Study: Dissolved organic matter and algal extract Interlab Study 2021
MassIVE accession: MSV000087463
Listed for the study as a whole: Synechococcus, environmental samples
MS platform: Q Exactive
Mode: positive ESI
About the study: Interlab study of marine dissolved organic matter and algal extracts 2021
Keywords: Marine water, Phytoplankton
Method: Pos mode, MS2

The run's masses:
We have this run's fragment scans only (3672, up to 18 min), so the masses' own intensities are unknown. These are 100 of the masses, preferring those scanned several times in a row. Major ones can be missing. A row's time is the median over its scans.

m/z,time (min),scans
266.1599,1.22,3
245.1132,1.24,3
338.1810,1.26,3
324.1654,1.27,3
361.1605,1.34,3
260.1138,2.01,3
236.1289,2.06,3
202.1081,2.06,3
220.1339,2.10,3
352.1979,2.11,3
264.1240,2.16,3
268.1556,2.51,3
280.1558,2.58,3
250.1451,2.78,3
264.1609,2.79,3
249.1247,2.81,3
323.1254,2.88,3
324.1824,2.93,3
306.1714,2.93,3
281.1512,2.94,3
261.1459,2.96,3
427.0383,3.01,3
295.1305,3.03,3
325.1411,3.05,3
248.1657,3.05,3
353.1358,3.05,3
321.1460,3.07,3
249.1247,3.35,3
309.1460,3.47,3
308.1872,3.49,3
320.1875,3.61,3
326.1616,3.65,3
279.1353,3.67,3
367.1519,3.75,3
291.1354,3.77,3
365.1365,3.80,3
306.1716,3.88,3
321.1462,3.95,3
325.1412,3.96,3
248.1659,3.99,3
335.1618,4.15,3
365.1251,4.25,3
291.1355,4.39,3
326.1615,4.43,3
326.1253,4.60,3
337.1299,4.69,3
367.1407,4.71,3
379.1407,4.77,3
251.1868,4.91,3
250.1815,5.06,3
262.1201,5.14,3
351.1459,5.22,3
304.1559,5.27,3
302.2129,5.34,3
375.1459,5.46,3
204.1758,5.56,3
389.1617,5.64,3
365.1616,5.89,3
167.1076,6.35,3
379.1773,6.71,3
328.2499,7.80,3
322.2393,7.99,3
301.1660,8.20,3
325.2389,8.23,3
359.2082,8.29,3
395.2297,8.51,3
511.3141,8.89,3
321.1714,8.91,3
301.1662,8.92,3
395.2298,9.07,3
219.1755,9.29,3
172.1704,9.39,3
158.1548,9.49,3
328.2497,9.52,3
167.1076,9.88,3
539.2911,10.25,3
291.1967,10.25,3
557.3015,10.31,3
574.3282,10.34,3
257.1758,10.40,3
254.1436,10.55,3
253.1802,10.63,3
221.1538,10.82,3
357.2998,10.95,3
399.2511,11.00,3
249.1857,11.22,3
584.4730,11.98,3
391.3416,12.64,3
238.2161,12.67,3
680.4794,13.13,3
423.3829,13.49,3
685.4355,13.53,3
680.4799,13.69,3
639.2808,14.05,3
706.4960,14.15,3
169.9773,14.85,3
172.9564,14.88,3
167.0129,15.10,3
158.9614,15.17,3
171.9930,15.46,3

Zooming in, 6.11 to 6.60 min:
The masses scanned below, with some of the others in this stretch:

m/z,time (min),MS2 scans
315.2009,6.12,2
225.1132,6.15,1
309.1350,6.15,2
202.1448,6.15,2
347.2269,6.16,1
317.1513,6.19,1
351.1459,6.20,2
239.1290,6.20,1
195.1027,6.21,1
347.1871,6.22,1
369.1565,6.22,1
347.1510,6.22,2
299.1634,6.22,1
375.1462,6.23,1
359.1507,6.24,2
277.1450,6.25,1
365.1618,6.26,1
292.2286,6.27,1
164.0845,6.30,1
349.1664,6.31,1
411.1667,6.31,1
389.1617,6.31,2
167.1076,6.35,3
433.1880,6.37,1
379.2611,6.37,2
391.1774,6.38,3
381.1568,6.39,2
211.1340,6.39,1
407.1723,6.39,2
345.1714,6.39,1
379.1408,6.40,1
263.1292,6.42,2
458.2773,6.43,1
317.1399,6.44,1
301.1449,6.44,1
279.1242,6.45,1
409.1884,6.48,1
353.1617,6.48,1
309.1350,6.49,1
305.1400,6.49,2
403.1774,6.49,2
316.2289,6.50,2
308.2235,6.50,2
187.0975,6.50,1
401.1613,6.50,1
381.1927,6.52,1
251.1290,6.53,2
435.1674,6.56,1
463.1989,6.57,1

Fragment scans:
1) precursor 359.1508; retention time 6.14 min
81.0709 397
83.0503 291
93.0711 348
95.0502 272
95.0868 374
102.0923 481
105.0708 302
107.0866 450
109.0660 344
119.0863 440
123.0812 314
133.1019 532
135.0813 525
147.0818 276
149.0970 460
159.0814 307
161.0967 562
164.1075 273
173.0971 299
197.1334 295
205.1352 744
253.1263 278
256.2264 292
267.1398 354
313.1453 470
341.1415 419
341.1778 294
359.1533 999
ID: Likely formula C20H22O6 ([M+H]+, ion C20H23O6+). Estimated probability 0.74.
Possible structures for C20H22O6 [M+H]+ (probability):
- Triptonide, CC(C)C12OC1C1OC13C1(C)CCC4=C(COC4=O)C1CC1OC13C2=O, p=11%
- none of these, p=89%
Fragment ions:
- 359.1533 precursor
- 341.1415 C20H21O5+ (H2O lost)
- 313.1453 C19H21O4+ (CH2O2 lost)
- 267.1398 C18H19O2+ (C2H4O4 lost)
- 197.1334 C15H17+
- 173.0971 C12H13O+
- 161.0967 C11H13O+
- 159.0814 C11H11O+
- 149.0970 C10H13O+
- 147.0818 C10H11O+
- 119.0863 C9H11+
- 109.0660 C7H9O+
- 107.0866 C8H11+
- 105.0708 C8H9+
- 95.0868 C7H11+
- 95.0502 C6H7O+
- 93.0711 C7H9+
- 83.0503 C5H7O+
- 81.0709 C6H9+

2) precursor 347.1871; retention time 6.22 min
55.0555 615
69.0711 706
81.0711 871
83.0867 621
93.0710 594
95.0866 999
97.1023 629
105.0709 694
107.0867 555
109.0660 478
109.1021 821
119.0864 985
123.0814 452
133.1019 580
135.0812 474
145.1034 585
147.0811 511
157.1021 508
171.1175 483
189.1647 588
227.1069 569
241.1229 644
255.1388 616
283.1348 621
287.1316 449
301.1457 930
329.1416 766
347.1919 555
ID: Composition C20H27O5+; not identified further. Estimated probability 1.00.
Fragment ions:
- 301.1457 C18H21O4+ (C2H6O lost)
- 283.1348 C18H19O3+
- 255.1388 C17H19O2+ (C3H8O3 lost)
- 241.1229 C16H17O2+
- 227.1069 C15H15O2+
- 189.1647 C14H21+
- 171.1175 C13H15+
- 157.1021 C12H13+
- 147.0811 C10H11O+
- 119.0864 C9H11+
- 109.1021 C8H13+
- 109.0660 C7H9O+
- 107.0867 C8H11+
- 105.0709 C8H9+
- 97.1023 C7H13+
- 95.0866 C7H11+
- 93.0710 C7H9+
- 83.0867 C6H11+
- 81.0711 C6H9+
- 69.0711 C5H9+
- 55.0555 C4H7+

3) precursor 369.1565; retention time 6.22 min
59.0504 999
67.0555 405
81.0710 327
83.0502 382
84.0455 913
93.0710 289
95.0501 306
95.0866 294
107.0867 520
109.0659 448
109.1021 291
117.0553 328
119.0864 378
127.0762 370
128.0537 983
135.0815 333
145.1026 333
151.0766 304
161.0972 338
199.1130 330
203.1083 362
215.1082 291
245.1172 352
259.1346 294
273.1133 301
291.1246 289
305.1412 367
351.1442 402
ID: Likely formula C18H24O8 ([M+H]+, ion C18H25O8+). Estimated probability 0.95.
Fragment ions:
- 351.1442 C18H23O7+ (H2O lost)
- 305.1412 C17H21O5+ (CH2O2 + H2O lost)
- 291.1246 C16H19O5+ (C2H6O3 lost)
- 273.1133 C16H17O4+
- 259.1346 C16H19O3+
- 245.1172 C15H17O3+
- 215.1082 C14H15O2+
- 203.1083 C13H15O2+
- 199.1130 C14H15O+
- 161.0972 C11H13O+
- 151.0766 C9H11O2+
- 145.1026 C11H13+
- 127.0762 C7H11O2+
- 119.0864 C9H11+
- 117.0553 C5H9O3+
- 109.1021 C8H13+
- 109.0659 C7H9O+
- 107.0867 C8H11+
- 95.0866 C7H11+
- 95.0501 C6H7O+
- 93.0710 C7H9+
- 83.0502 C5H7O+
- 81.0710 C6H9+
- 67.0555 C5H7+
- 59.0504 C3H7O+

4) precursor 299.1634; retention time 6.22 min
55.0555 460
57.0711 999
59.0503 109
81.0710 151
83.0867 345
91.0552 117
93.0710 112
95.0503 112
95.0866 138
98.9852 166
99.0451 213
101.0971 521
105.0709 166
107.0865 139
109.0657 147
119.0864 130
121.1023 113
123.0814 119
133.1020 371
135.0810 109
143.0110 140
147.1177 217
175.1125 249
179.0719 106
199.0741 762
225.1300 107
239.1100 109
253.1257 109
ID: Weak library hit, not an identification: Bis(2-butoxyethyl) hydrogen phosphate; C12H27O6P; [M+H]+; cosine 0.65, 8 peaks. Formula candidates: C12H28O6P+, score 0.22. By mass alone: 147.1177 C11H15+, 119.0864 C9H11+, 109.0657 C7H9O+, 107.0865 C8H11+, 105.0709 C8H9+, 101.0971 C6H13O+, 99.0451 C5H7O2+, 95.0866 C7H11+, 95.0503 C6H7O+, 93.0710 C7H9+, 91.0552 C7H7+, 83.0867 C6H11+, 81.0710 C6H9+, 59.0503 C3H7O+, 57.0711 C4H9+, 55.0555 C4H7+.

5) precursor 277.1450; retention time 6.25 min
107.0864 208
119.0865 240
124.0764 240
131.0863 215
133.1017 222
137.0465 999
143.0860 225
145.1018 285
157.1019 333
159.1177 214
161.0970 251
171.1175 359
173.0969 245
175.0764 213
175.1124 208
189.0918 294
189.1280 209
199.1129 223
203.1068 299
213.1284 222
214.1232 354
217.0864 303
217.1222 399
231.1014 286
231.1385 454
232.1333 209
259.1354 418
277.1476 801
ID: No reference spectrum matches. No confident formula. Neutral losses: H2O to 259.1354, CH2O2 to 231.1385, CH2O2 + H2O to 213.1284, C5H8O4 to 145.1018. By mass alone: 171.1175 C13H15+, 159.1177 C12H15+, 157.1019 C12H13+, 145.1018 C11H13+, 143.0860 C11H11+, 131.0863 C10H11+, 119.0865 C9H11+, 107.0864 C8H11+.

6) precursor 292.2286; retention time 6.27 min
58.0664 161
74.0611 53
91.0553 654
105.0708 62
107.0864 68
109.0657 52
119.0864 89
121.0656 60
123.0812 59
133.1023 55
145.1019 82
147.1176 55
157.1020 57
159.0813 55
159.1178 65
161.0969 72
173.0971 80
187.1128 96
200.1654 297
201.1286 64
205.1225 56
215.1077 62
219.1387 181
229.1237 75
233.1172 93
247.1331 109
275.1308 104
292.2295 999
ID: Likely formula C18H30NO2 ([M]+, ion C18H30NO2+). Estimated probability 0.84.
Possible structures for C18H30NO2 [M]+ (probability):
- C[N+](C)(CCCCCCCCC(=O)O)Cc1ccccc1 (in silico), p=17%
- none of these, p=83%
Fragment ions:
- 292.2295 precursor
- 219.1387 C14H19O2+ (C4H11N lost)
- 205.1225 C13H17O2+ (C5H13N lost)
- 200.1654 C11H22NO2+ (C7H8 lost)
- 161.0969 C11H13O+
- 159.1178 C12H15+
- 159.0813 C11H11O+
- 157.1020 C12H13+
- 147.1176 C11H15+
- 145.1019 C11H13+
- 121.0656 C8H9O+
- 119.0864 C9H11+
- 109.0657 C7H9O+
- 107.0864 C8H11+
- 105.0708 C8H9+
- 91.0553 C7H7+
- 74.0611 C3H8NO+
- 58.0664 C3H8N+

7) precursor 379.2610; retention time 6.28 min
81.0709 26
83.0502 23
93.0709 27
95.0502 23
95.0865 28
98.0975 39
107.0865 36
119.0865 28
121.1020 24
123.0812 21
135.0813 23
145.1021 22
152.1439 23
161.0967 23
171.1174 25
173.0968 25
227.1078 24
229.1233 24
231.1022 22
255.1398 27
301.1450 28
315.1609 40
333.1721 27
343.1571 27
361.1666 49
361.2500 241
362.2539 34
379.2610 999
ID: Ion formula probably C21H35N2O4+. A better scan would help confirm this. Estimated probability 0.69.
Fragment ions:
- 379.2610 precursor
- 361.2500 C21H33N2O3+ (H2O lost)
- 173.0968 C12H13O+
- 171.1174 C13H15+
- 161.0967 C11H13O+
- 152.1439 C10H18N+
- 145.1021 C11H13+
- 119.0865 C9H11+
- 107.0865 C8H11+
- 98.0975 C6H12N+
- 95.0865 C7H11+
- 95.0502 C6H7O+
- 93.0709 C7H9+
- 83.0502 C5H7O+
- 81.0709 C6H9+

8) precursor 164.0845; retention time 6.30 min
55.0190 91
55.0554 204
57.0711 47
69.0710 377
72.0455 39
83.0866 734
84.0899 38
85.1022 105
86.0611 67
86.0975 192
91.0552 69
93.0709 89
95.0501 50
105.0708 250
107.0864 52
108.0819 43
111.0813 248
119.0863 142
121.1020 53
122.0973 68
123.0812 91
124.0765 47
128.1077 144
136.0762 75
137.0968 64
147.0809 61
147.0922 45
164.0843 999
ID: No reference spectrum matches. No confident formula. Neutral losses: HCl to 128.1077. By mass alone: 119.0863 C9H11+, 111.0813 C7H11O+, 108.0819 C7H10N+, 107.0864 C8H11+, 105.0708 C8H9+, 95.0501 C6H7O+, 93.0709 C7H9+, 91.0552 C7H7+, 86.0975 C5H12N+, 86.0611 C4H8NO+, 85.1022 C6H13+, 83.0866 C6H11+, 72.0455 C3H6NO+, 69.0710 C5H9+, 57.0711 C4H9+, 55.0554 C4H7+, 55.0190 C3H3O+. Often a marker: 86.0975 (leucine or isoleucine immonium); isomers are possible.

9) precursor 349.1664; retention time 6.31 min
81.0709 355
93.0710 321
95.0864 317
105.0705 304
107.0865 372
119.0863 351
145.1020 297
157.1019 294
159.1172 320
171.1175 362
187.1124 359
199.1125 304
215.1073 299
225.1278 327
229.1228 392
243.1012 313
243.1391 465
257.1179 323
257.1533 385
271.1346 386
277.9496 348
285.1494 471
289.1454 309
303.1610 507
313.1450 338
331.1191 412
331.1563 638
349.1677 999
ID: Likely formula C19H24O6 ([M+H]+, ion C19H25O6+). Estimated probability 0.86.
Fragment ions:
- 349.1677 precursor
- 331.1563 C19H23O5+ (H2O lost)
- 313.1450 C19H21O4+ (2 H2O lost)
- 303.1610 C18H23O4+ (CH2O2 lost)
- 289.1454 C17H21O4+ (C2H4O2 lost)
- 285.1494 C18H21O3+ (CH2O2 + H2O lost)
- 271.1346 C17H19O3+ (C2H6O3 lost)
- 257.1179 C16H17O3+ (C3H8O3 lost)
- 243.1391 C16H19O2+
- 229.1228 C15H17O2+
- 225.1278 C16H17O+
- 215.1073 C14H15O2+
- 199.1125 C14H15O+
- 187.1124 C13H15O+
- 171.1175 C13H15+
- 159.1172 C12H15+
- 157.1019 C12H13+
- 145.1020 C11H13+
- 119.0863 C9H11+
- 107.0865 C8H11+
- 105.0705 C8H9+
- 95.0864 C7H11+
- 93.0710 C7H9+
- 81.0709 C6H9+

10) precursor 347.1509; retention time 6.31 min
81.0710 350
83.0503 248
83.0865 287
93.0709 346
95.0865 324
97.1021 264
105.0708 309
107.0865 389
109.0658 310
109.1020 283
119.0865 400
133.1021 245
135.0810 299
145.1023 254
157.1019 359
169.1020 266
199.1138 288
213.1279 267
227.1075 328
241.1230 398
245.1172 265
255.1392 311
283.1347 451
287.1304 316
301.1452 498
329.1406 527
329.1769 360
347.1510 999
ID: Composition C19H23O6+; not identified further. Estimated probability 1.00.
Fragment ions:
- 347.1510 precursor
- 329.1406 C19H21O5+ (H2O lost)
- 301.1452 C18H21O4+ (CH2O2 lost)
- 287.1304 C17H19O4+ (C2H4O2 lost)
- 283.1347 C18H19O3+ (CH2O2 + H2O lost)
- 255.1392 C17H19O2+ (C2H4O4 lost)
- 245.1172 C15H17O3+
- 241.1230 C16H17O2+
- 227.1075 C15H15O2+
- 213.1279 C15H17O+
- 199.1138 C14H15O+
- 169.1020 C13H13+
- 157.1019 C12H13+
- 145.1023 C11H13+
- 119.0865 C9H11+
- 109.1020 C8H13+
- 109.0658 C7H9O+
- 107.0865 C8H11+
- 105.0708 C8H9+
- 97.1021 C7H13+
- 95.0865 C7H11+
- 93.0709 C7H9+
- 83.0865 C6H11+
- 83.0503 C5H7O+
- 81.0710 C6H9+

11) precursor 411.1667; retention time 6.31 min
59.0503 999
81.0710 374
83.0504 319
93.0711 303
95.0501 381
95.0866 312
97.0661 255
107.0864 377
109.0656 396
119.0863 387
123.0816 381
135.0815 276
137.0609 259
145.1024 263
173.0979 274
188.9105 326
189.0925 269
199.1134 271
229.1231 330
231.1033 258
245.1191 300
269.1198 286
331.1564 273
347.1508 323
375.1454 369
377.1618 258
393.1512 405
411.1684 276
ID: Likely formula C20H26O9 ([M+H]+, ion C20H27O9+). Estimated probability 0.97.
Fragment ions:
- 411.1684 precursor
- 375.1454 C20H23O7+ (2 H2O lost)
- 347.1508 C19H23O6+ (CH2O2 + H2O lost)
- 331.1564 C19H23O5+ (CH4O4 lost)
- 269.1198 C17H17O3+
- 245.1191 C15H17O3+
- 231.1033 C14H15O3+
- 229.1231 C15H17O2+
- 199.1134 C14H15O+
- 189.0925 C12H13O2+
- 173.0979 C12H13O+
- 145.1024 C11H13+
- 137.0609 C8H9O2+
- 119.0863 C9H11+
- 109.0656 C7H9O+
- 107.0864 C8H11+
- 97.0661 C6H9O+
- 95.0866 C7H11+
- 95.0501 C6H7O+
- 93.0711 C7H9+
- 83.0504 C5H7O+
- 81.0710 C6H9+
- 59.0503 C3H7O+

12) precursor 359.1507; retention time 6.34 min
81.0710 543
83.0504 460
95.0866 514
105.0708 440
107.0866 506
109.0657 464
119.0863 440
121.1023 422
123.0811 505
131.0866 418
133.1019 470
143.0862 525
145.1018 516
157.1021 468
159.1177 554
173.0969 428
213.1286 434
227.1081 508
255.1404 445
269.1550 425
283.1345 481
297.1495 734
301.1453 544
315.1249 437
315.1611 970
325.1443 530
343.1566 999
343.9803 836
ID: Composition C20H23O6+; not identified further. Estimated probability 1.00.
Possible structures for C20H22O6 [M+H]+ (probability):
- Triptonide, CC(C)C12OC1C1OC13C1(C)CCC4=C(COC4=O)C1CC1OC13C2=O, p=10%
- none of these, p=90%
Fragment ions:
- 315.1611 C19H23O4+ (CO2 lost)
- 315.1249 C18H19O5+ (C2H4O lost)
- 301.1453 C18H21O4+ (C2H2O2 lost)
- 297.1495 C19H21O3+ (CH2O3 lost)
- 283.1345 C18H19O3+ (C2H4O3 lost)
- 269.1550 C18H21O2+ (C2H2O4 lost)
- 255.1404 C17H19O2+
- 227.1081 C15H15O2+
- 213.1286 C15H17O+
- 173.0969 C12H13O+
- 159.1177 C12H15+
- 157.1021 C12H13+
- 145.1018 C11H13+
- 143.0862 C11H11+
- 131.0866 C10H11+
- 119.0863 C9H11+
- 109.0657 C7H9O+
- 107.0866 C8H11+
- 105.0708 C8H9+
- 95.0866 C7H11+
- 83.0504 C5H7O+
- 81.0710 C6H9+

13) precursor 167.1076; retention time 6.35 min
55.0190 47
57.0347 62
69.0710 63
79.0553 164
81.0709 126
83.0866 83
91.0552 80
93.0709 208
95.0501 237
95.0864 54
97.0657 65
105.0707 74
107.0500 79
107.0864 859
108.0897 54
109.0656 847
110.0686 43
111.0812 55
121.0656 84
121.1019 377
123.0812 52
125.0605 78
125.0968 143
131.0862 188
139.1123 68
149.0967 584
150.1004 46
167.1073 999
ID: Composition C10H15O2+; not identified further. Estimated probability 1.00.
Fragment ions:
- 167.1073 precursor
- 149.0967 C10H13O+ (H2O lost)
- 139.1123 C9H15O+ (CO lost)
- 131.0862 C10H11+ (2 H2O lost)
- 125.0968 C8H13O+ (C2H2O lost)
- 125.0605 C7H9O2+ (C3H6 lost)
- 121.0656 C8H9O+ (C2H6O lost)
- 111.0812 C7H11O+ (C3H4O lost)
- 109.0656 C7H9O+ (C3H6O lost)
- 107.0864 C8H11+ (C2H4O2 lost)
- 107.0500 C7H7O+ (C3H8O lost)
- 105.0707 C8H9+ (C2H6O2 lost)
- 97.0657 C6H9O+ (C4H6O lost)
- 95.0864 C7H11+ (C3H4O2 lost)
- 95.0501 C6H7O+ (C4H8O lost)
- 93.0709 C7H9+ (C3H6O2 lost)
- 91.0552 C7H7+ (C3H8O2 lost)
- 83.0866 C6H11+ (C4H4O2 lost)
- 81.0709 C6H9+ (C4H6O2 lost)
- 79.0553 C6H7+ (C4H8O2 lost)
- 69.0710 C5H9+ (C5H6O2 lost)
- 57.0347 C3H5O+
- 55.0190 C3H3O+

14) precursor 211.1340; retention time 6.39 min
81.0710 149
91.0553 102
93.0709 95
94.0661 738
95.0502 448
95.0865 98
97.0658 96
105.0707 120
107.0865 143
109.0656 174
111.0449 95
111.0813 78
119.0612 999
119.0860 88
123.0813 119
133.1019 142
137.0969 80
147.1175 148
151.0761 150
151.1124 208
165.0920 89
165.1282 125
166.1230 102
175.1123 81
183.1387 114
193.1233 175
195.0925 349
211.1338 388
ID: Likely formula C12H18O3 ([M+H]+, ion C12H19O3+). Estimated probability 0.78.
Fragment ions:
- 211.1338 precursor
- 193.1233 C12H17O2+ (H2O lost)
- 183.1387 C11H19O2+ (CO lost)
- 175.1123 C12H15O+ (2 H2O lost)
- 165.1282 C11H17O+ (CH2O2 lost)
- 165.0920 C10H13O2+ (C2H6O lost)
- 151.1124 C10H15O+ (C2H4O2 lost)
- 151.0761 C9H11O2+ (C3H8O lost)
- 147.1175 C11H15+ (CH2O2 + H2O lost)
- 137.0969 C9H13O+ (C3H6O2 lost)
- 119.0860 C9H11+ (C3H8O3 lost)
- 111.0813 C7H11O+
- 111.0449 C6H7O2+
- 109.0656 C7H9O+
- 107.0865 C8H11+
- 105.0707 C8H9+
- 97.0658 C6H9O+
- 95.0865 C7H11+
- 95.0502 C6H7O+
- 93.0709 C7H9+
- 91.0553 C7H7+
- 81.0710 C6H9+

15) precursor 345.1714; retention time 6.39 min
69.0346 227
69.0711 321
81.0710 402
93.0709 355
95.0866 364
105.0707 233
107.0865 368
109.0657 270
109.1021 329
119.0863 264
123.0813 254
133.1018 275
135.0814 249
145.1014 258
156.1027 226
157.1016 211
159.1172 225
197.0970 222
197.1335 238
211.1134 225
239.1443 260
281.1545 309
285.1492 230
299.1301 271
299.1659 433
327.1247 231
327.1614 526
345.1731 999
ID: Composition C20H25O5+; not identified further. Estimated probability 0.99.
Fragment ions:
- 345.1731 precursor
- 327.1614 C20H23O4+ (H2O lost)
- 299.1659 C19H23O3+ (CH2O2 lost)
- 299.1301 C18H19O4+ (C2H6O lost)
- 285.1492 C18H21O3+ (C2H4O2 lost)
- 281.1545 C19H21O2+ (CH2O2 + H2O lost)
- 239.1443 C17H19O+
- 211.1134 C15H15O+
- 197.1335 C15H17+
- 197.0970 C14H13O+
- 159.1172 C12H15+
- 157.1016 C12H13+
- 145.1014 C11H13+
- 119.0863 C9H11+
- 109.1021 C8H13+
- 109.0657 C7H9O+
- 107.0865 C8H11+
- 105.0707 C8H9+
- 95.0866 C7H11+
- 93.0709 C7H9+
- 81.0710 C6H9+
- 69.0711 C5H9+
- 69.0346 C4H5O+

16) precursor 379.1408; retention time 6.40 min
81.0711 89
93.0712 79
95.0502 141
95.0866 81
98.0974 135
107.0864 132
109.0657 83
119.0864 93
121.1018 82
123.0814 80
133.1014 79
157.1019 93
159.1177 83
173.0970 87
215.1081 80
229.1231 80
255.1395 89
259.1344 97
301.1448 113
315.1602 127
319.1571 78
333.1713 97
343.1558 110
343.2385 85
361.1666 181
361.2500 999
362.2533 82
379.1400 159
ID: Ion formula probably C19H23O8+.

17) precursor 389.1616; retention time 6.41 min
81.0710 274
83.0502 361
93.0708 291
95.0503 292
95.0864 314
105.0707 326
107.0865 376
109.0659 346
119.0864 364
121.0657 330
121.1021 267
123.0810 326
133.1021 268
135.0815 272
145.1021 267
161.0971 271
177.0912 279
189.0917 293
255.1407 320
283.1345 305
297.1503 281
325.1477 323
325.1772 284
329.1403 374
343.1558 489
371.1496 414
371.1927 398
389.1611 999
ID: Composition C21H25O7+; not identified further. Estimated probability 1.00.
Fragment ions:
- 389.1611 precursor
- 371.1496 C21H23O6+ (H2O lost)
- 343.1558 C20H23O5+ (CH2O2 lost)
- 329.1403 C19H21O5+ (C2H4O2 lost)
- 297.1503 C19H21O3+ (C2H4O4 lost)
- 283.1345 C18H19O3+
- 255.1407 C17H19O2+
- 189.0917 C12H13O2+
- 177.0912 C11H13O2+
- 161.0971 C11H13O+
- 145.1021 C11H13+
- 121.0657 C8H9O+
- 119.0864 C9H11+
- 109.0659 C7H9O+
- 107.0865 C8H11+
- 105.0707 C8H9+
- 95.0864 C7H11+
- 95.0503 C6H7O+
- 93.0708 C7H9+
- 83.0502 C5H7O+
- 81.0710 C6H9+

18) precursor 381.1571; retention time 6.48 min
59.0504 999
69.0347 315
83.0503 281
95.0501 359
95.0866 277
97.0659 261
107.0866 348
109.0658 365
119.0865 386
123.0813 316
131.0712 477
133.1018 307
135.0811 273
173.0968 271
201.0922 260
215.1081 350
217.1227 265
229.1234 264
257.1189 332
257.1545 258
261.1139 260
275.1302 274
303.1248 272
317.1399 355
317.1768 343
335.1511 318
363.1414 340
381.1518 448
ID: Likely formula C19H24O8 ([M+H]+, ion C19H25O8+). Estimated probability 0.95.
Fragment ions:
- 335.1511 C18H23O6+ (CH2O2 lost)
- 317.1399 C18H21O5+ (CH2O2 + H2O lost)
- 303.1248 C17H19O5+ (C2H6O3 lost)
- 275.1302 C16H19O4+
- 261.1139 C15H17O4+
- 257.1545 C17H21O2+
- 257.1189 C16H17O3+
- 229.1234 C15H17O2+
- 217.1227 C14H17O2+
- 215.1081 C14H15O2+
- 201.0922 C13H13O2+
- 173.0968 C12H13O+
- 131.0712 C6H11O3+
- 119.0865 C9H11+
- 109.0658 C7H9O+
- 107.0866 C8H11+
- 97.0659 C6H9O+
- 95.0866 C7H11+
- 95.0501 C6H7O+
- 83.0503 C5H7O+
- 69.0347 C4H5O+
- 59.0504 C3H7O+

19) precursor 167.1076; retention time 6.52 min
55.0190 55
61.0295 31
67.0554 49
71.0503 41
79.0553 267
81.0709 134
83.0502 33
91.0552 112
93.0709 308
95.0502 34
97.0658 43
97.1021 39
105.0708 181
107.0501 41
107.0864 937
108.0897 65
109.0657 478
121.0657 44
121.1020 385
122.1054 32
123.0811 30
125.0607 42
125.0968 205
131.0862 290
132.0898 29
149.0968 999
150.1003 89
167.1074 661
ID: Composition C10H15O2+; not identified further. Estimated probability 1.00.
Fragment ions:
- 167.1074 precursor
- 149.0968 C10H13O+ (H2O lost)
- 131.0862 C10H11+ (2 H2O lost)
- 125.0968 C8H13O+ (C2H2O lost)
- 125.0607 C7H9O2+ (C3H6 lost)
- 121.0657 C8H9O+ (C2H6O lost)
- 109.0657 C7H9O+ (C3H6O lost)
- 107.0864 C8H11+ (C2H4O2 lost)
- 107.0501 C7H7O+ (C3H8O lost)
- 105.0708 C8H9+ (C2H6O2 lost)
- 97.0658 C6H9O+ (C4H6O lost)
- 93.0709 C7H9+ (C3H6O2 lost)
- 91.0552 C7H7+ (C3H8O2 lost)
- 81.0709 C6H9+ (C4H6O2 lost)
- 79.0553 C6H7+ (C4H8O2 lost)
- 71.0503 C4H7O+ (C6H8O lost)
- 67.0554 C5H7+
- 55.0190 C3H3O+

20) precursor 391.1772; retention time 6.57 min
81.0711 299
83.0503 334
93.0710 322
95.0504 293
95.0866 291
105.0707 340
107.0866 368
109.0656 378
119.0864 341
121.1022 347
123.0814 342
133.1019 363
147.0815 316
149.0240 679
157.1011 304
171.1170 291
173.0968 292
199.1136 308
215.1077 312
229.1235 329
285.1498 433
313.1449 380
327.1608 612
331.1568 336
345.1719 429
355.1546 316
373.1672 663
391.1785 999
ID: Likely formula C21H26O7 ([M+H]+, ion C21H27O7+). Estimated probability 0.74.
Fragment ions:
- 391.1785 precursor
- 373.1672 C21H25O6+ (H2O lost)
- 355.1546 C21H23O5+ (2 H2O lost)
- 345.1719 C20H25O5+ (CH2O2 lost)
- 331.1568 C19H23O5+ (C2H4O2 lost)
- 327.1608 C20H23O4+ (CH2O2 + H2O lost)
- 313.1449 C19H21O4+ (C2H6O3 lost)
- 285.1498 C18H21O3+
- 229.1235 C15H17O2+
- 215.1077 C14H15O2+
- 199.1136 C14H15O+
- 173.0968 C12H13O+
- 171.1170 C13H15+
- 149.0240 C8H5O3+
- 147.0815 C10H11O+
- 119.0864 C9H11+
- 109.0656 C7H9O+
- 107.0866 C8H11+
- 105.0707 C8H9+
- 95.0866 C7H11+
- 95.0504 C6H7O+
- 93.0710 C7H9+
- 83.0503 C5H7O+
- 81.0711 C6H9+

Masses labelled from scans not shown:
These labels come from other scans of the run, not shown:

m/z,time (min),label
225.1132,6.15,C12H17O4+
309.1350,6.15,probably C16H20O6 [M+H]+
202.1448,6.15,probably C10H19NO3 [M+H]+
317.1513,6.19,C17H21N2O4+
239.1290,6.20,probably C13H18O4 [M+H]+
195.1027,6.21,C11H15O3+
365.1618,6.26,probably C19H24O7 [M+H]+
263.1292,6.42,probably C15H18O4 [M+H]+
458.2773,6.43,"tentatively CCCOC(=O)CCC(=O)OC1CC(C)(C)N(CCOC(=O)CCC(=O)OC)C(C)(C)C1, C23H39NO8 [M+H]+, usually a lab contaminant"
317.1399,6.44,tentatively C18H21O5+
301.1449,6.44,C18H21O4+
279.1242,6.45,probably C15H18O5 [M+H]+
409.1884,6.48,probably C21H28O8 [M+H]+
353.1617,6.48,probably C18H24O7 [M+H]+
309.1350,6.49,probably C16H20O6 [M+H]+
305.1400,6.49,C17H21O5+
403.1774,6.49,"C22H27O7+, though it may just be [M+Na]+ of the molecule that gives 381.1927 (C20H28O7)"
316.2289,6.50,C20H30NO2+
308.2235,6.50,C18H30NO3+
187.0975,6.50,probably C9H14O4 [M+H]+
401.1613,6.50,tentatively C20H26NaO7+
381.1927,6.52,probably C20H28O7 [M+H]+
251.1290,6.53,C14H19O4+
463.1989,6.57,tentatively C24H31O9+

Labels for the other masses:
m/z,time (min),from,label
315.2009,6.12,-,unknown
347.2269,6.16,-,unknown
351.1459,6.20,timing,probably [M+H-H2O]+ of the molecule that gives 369.1565 (C18H24O8)
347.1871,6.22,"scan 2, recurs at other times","C20H27O5+ (perhaps background, or a peak's tail)"
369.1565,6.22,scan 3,probably C18H24O8 [M+H]+
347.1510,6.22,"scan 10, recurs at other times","C19H23O6+ (perhaps background, or a peak's tail)"
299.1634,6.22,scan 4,unknown
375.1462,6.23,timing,probably [M+H-2H2O]+ of the molecule that gives 411.1667 (C20H26O9)
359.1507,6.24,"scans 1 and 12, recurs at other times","probably C20H22O6 [M+H]+ (perhaps background, or a peak's tail)"
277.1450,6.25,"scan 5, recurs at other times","unknown (perhaps background, or a peak's tail)"
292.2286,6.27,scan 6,probably C18H30NO2 [M]+
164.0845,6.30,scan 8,unknown
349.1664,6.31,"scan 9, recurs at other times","probably C19H24O6 [M+H]+ (perhaps background, or a peak's tail)"
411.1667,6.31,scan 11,probably C20H26O9 [M+H]+
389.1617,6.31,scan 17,C21H25O7+
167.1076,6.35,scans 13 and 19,C10H15O2+
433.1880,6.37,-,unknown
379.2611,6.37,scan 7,tentatively C21H35N2O4+
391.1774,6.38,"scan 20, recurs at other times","probably C21H26O7 [M+H]+ (perhaps background, or a peak's tail)"
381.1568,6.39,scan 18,probably C19H24O8 [M+H]+
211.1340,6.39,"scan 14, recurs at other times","probably C12H18O3 [M+H]+ (perhaps background, or a peak's tail)"
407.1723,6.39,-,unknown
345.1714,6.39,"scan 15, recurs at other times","C20H25O5+ (perhaps background, or a peak's tail)"
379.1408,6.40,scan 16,tentatively C19H23O8+
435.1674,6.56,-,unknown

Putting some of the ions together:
- At 6.22 min, 2 masses probably come from one molecule, C18H24O8: 369.1565 [M+H]+ and 351.1459 [M+H-H2O]+.
- At 6.31 min, 2 masses probably come from one molecule, C20H26O9: 411.1667 [M+H]+ and 375.1462 [M+H-2H2O]+.